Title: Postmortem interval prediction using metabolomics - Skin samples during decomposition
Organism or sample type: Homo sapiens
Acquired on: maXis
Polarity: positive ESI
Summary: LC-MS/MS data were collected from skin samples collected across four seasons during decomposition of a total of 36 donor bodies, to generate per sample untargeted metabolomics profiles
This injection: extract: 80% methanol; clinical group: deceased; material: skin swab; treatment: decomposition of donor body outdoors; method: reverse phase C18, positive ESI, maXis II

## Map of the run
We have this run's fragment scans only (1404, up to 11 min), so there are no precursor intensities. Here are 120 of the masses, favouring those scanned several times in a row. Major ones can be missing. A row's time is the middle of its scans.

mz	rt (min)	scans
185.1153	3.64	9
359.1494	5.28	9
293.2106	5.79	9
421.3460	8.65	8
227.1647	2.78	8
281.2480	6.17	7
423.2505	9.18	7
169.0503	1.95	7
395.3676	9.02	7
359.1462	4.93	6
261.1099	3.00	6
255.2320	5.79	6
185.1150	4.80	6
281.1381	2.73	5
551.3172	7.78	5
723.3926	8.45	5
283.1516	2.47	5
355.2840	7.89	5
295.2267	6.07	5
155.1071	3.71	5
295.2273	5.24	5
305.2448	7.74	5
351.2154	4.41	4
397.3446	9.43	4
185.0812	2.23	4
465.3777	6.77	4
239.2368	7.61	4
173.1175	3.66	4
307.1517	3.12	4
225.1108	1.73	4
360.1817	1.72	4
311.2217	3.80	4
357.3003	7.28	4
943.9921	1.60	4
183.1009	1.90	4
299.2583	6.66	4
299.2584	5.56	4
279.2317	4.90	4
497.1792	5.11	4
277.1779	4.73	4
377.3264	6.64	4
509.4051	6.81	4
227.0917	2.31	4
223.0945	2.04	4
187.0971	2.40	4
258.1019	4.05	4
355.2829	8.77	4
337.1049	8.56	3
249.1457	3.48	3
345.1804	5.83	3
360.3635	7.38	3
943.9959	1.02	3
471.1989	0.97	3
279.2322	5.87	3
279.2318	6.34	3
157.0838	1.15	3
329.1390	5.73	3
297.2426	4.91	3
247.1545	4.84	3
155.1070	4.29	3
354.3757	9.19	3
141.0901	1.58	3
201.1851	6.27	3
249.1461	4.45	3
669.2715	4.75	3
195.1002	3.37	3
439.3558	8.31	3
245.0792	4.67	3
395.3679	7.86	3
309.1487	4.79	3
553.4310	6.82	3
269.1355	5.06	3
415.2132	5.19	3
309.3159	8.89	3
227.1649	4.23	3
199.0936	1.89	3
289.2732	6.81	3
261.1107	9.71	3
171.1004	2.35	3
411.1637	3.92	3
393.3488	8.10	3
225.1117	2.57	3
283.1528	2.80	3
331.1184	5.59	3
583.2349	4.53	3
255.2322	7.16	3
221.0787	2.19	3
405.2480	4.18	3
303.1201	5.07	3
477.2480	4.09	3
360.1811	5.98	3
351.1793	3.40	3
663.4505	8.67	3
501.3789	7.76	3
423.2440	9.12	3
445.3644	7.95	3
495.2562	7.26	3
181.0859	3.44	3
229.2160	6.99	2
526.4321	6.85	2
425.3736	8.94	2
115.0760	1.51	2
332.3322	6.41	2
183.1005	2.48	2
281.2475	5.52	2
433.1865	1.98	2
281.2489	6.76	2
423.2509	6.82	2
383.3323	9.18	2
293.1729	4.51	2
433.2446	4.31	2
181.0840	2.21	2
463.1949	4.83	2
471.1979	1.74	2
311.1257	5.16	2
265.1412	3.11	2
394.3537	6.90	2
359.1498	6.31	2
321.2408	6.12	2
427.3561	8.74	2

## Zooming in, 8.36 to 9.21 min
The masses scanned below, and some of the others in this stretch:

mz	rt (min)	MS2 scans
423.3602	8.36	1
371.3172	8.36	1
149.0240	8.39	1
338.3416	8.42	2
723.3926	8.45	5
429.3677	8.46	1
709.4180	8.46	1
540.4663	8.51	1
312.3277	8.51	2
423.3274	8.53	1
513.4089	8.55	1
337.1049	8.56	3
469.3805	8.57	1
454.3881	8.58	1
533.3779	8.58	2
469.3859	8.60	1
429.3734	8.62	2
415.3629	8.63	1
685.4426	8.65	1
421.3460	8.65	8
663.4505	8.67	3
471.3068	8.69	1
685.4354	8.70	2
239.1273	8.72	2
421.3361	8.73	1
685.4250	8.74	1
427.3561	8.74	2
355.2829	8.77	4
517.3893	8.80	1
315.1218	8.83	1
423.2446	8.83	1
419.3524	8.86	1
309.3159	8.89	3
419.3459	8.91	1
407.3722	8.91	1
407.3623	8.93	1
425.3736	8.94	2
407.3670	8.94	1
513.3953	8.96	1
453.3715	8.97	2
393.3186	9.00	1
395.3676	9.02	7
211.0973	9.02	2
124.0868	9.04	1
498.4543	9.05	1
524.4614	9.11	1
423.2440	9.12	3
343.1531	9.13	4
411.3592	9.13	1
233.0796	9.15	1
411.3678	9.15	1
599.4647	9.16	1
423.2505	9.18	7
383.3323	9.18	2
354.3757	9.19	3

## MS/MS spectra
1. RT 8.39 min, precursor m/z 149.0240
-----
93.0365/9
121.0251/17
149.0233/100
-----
Composition C8H5O3+; not identified further. This scan alone may not settle the call.

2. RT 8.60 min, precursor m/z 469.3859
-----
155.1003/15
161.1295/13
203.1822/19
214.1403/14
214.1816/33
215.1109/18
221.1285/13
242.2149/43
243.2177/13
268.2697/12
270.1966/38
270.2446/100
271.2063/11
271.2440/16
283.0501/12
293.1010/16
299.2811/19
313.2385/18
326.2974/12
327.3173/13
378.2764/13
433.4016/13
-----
Best ion formula, uncertain: C26H54NaO5+. Another ion of the same compound would help confirm this. Much of the strong signal is not assigned to this ion.

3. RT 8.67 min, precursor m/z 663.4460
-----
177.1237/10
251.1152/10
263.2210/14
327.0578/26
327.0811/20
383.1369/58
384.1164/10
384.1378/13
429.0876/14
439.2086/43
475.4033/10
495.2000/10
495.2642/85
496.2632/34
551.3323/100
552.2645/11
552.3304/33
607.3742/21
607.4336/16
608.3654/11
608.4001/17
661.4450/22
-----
Composition C42H64O4P+; not identified further. This scan alone may not settle the call.

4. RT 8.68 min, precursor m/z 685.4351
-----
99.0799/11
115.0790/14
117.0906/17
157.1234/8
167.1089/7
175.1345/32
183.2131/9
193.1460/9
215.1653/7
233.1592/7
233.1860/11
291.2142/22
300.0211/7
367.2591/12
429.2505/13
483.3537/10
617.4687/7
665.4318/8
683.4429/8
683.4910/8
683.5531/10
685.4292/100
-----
Best ion formula, uncertain: C42H63NaO4P+. Another ion of the same compound would help confirm this.

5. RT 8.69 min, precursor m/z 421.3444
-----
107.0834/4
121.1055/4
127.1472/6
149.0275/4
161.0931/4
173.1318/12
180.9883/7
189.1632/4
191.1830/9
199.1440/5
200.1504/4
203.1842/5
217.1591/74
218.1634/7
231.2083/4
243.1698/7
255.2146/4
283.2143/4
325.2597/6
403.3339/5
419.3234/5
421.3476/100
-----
Composition C30H45O+; not identified further. This scan alone may not settle the call.
Peak formulas, by exact mass: 127.1472 = C9H19+; 173.1318 = C13H17+; 189.1632 = C14H21+; 217.1591 = C15H21O+; 231.2083 = C17H27+; 403.3339 = C30H43+ loss of H2O; 421.3476 = precursor

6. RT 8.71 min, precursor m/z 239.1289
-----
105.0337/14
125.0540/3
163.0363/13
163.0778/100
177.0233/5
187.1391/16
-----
Composition C13H19O4+; not identified further. This scan alone may not settle the call. Much of the strong signal is not assigned to this ion.

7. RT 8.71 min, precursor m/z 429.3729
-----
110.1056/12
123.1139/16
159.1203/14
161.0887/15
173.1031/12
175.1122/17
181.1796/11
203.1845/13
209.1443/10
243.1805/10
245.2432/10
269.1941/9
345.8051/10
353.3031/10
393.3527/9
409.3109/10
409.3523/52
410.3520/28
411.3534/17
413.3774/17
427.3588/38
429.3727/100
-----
Best ion formula, uncertain: C29H49O2+. This scan alone may not settle the call.

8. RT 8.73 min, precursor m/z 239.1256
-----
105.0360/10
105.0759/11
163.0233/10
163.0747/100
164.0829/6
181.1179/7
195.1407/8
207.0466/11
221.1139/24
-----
Ion C13H19O4+, likely [M+H]+ of C13H18O4; structure open. This scan alone may not settle the call.
Peak formulas, by exact mass: 163.0747 = C10H11O2+ loss of C3H8O2

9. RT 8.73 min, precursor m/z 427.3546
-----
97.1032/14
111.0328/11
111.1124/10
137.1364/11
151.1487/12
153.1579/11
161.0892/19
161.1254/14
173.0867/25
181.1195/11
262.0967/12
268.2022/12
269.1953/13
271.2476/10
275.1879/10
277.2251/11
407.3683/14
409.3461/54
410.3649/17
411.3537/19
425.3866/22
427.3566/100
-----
Best ion formula, uncertain: C29H47O2+. Much of the strong signal is not assigned to this ion.

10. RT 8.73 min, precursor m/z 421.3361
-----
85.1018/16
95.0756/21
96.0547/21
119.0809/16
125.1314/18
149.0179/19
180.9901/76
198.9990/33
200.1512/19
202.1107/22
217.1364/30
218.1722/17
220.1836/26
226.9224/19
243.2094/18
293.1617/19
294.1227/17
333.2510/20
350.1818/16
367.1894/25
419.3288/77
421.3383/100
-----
Fragments with one fitting formula: 125.1314 C9H17+, 85.1018 C6H13+.

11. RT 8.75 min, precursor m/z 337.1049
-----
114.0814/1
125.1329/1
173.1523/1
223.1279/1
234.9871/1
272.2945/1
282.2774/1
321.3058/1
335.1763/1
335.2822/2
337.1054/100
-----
Best ion formula, uncertain: C18H18NaO5+. Another ion of the same compound would help confirm this.

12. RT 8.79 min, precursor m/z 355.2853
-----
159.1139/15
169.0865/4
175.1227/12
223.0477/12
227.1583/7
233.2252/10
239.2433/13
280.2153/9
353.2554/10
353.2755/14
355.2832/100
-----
Best ion formula, uncertain: C21H39O4+. This scan alone may not settle the call.

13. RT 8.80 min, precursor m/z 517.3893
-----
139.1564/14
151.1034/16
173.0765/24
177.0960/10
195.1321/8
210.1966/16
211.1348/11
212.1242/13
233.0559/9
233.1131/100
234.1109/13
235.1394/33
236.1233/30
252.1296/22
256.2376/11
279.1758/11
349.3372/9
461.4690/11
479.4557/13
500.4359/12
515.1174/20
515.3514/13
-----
Best ion formula, uncertain: C30H54NaO5+. This scan alone may not settle the call.

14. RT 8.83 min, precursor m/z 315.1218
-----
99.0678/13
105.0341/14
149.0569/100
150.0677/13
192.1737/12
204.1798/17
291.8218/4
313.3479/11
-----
Composition C18H19O5+; not identified further. This scan alone may not settle the call. Much of the strong signal is not assigned to this ion.

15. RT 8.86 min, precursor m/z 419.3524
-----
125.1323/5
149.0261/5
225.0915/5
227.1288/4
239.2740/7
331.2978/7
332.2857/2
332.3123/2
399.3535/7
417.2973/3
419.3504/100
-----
Best ion formula, uncertain: C27H47O3+. This scan alone may not settle the call.

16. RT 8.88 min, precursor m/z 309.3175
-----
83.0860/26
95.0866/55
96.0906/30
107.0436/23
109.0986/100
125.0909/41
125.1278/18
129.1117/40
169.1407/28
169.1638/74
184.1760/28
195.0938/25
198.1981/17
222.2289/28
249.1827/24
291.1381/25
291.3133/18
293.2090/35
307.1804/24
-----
Best ion formula, uncertain: C21H41O+. This scan alone may not settle the call. Much of the strong signal is not assigned to this ion.

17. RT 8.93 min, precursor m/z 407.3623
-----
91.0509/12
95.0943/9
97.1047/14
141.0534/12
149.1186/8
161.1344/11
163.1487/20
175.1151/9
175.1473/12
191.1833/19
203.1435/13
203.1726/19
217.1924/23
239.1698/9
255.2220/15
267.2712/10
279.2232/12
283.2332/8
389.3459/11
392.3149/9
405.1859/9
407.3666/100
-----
Best ion formula, uncertain: C30H47+. This scan alone may not settle the call.

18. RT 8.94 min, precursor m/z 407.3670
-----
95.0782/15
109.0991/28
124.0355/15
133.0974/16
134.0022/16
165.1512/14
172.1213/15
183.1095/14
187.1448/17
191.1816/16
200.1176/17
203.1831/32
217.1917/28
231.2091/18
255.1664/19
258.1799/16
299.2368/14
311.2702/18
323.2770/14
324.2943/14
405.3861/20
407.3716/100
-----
Best ion formula, uncertain: C30H47+. This scan alone may not settle the call. Much of the strong signal is not assigned to this ion.

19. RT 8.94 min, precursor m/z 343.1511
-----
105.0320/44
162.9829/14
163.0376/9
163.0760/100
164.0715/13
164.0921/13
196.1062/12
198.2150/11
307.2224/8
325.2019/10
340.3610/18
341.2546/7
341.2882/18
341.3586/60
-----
[M+H]+ of C20H22O5; probably Di(propylene glycol) dibenzoate, CC(COCC(C)OC(=O)c1ccccc1)OC(=O)c1ccccc1 or a near isomer. Much of the strong signal is not assigned to this ion.

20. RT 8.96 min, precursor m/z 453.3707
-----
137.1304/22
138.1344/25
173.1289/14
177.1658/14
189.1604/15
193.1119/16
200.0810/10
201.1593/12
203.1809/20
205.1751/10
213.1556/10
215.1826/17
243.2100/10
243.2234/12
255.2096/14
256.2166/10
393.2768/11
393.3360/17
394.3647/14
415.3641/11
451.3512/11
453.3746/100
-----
Composition C31H49O2+; not identified further. This scan alone may not settle the call. Much of the strong signal is not assigned to this ion.

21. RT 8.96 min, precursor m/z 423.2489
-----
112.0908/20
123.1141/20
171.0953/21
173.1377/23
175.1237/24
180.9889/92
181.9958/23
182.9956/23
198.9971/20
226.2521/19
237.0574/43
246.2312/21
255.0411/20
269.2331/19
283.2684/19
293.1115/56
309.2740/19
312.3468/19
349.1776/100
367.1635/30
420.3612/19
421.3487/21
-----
Best ion formula, uncertain: C20H40O7P+.

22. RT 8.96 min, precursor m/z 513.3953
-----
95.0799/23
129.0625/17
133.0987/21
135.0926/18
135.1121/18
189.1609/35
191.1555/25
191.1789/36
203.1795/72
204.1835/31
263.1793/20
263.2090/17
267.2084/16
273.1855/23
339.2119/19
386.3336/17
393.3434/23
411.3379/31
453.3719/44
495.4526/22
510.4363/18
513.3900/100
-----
Composition C33H53O4+; not identified further. This scan alone may not settle the call.

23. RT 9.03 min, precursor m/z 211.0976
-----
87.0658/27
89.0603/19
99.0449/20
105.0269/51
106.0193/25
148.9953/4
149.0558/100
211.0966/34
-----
Composition C11H15O4+; not identified further. This scan alone may not settle the call. Much of the strong signal is not assigned to this ion.

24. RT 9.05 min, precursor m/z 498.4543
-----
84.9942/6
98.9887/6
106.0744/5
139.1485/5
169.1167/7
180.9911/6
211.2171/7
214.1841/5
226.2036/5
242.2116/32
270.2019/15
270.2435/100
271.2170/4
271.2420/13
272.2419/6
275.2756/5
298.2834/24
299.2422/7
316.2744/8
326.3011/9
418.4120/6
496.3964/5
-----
Best ion formula, uncertain: C30H60NO4+. This scan alone may not settle the call.
Peak formulas, by exact mass: 139.1485 = C10H19+; 242.2116 = C14H28NO2+; 270.2435 = C16H32NO2+; 271.2420 = C20H31+

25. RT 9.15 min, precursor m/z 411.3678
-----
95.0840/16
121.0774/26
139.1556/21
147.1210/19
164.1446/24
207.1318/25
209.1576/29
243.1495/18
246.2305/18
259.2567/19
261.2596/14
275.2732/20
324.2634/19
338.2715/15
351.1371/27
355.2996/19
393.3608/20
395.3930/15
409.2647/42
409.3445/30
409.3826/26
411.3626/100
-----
Neutral losses: H2O to 393.3608. Fragments with one fitting formula: 164.1446 C11H18N+.

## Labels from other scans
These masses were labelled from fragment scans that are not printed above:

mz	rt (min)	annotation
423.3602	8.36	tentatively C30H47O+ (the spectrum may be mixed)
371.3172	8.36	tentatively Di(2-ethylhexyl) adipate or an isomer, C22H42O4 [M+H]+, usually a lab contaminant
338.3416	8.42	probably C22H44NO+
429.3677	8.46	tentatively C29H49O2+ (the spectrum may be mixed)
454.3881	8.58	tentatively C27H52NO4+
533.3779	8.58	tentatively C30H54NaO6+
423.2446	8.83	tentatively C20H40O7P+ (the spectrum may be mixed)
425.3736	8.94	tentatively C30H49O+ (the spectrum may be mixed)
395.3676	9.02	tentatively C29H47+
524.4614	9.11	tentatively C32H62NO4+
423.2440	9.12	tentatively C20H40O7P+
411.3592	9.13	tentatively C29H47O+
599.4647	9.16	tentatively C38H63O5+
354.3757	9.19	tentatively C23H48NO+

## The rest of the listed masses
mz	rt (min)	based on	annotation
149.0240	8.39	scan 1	probably C8H5O3+
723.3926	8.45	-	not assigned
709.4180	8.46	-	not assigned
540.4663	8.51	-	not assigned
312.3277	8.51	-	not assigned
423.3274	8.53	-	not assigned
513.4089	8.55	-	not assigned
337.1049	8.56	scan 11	tentatively C18H18NaO5+
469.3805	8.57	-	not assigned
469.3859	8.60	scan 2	tentatively C26H54NaO5+ (the spectrum may be mixed)
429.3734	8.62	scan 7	tentatively C29H49O2+
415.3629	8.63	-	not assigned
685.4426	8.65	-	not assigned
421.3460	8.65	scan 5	probably C30H45O+
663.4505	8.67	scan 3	probably C42H64O4P+
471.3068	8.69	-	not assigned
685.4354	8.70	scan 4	tentatively C42H63NaO4P+
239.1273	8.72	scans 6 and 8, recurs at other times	probably C13H18O4 [M+H]+ (perhaps background, or a peak's tail)
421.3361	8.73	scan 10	not assigned
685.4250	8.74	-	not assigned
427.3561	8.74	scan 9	tentatively C29H47O2+ (the spectrum may be mixed)
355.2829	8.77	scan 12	tentatively C21H39O4+
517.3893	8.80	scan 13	tentatively C30H54NaO5+
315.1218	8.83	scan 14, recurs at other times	probably C18H19O5+ (the spectrum may be mixed) (perhaps background, or a peak's tail)
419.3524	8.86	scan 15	tentatively C27H47O3+
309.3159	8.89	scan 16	tentatively C21H41O+ (the spectrum may be mixed)
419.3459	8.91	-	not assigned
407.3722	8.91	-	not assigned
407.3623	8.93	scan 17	tentatively C30H47+
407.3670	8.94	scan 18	tentatively C30H47+ (the spectrum may be mixed)
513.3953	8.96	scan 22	probably C33H53O4+
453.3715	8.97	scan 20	probably C31H49O2+ (the spectrum may be mixed)
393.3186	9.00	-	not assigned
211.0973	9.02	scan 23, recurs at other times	probably C11H15O4+ (the spectrum may be mixed) (perhaps background, or a peak's tail)
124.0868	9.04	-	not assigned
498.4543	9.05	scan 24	tentatively C30H60NO4+
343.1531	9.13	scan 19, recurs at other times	likely Di(propylene glycol) dibenzoate or an isomer, C20H22O5 [M+H]+ (the spectrum may be mixed), usually a lab contaminant (perhaps background, or a peak's tail)
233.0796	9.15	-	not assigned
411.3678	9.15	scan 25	not assigned
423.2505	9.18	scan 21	tentatively C20H40O7P+
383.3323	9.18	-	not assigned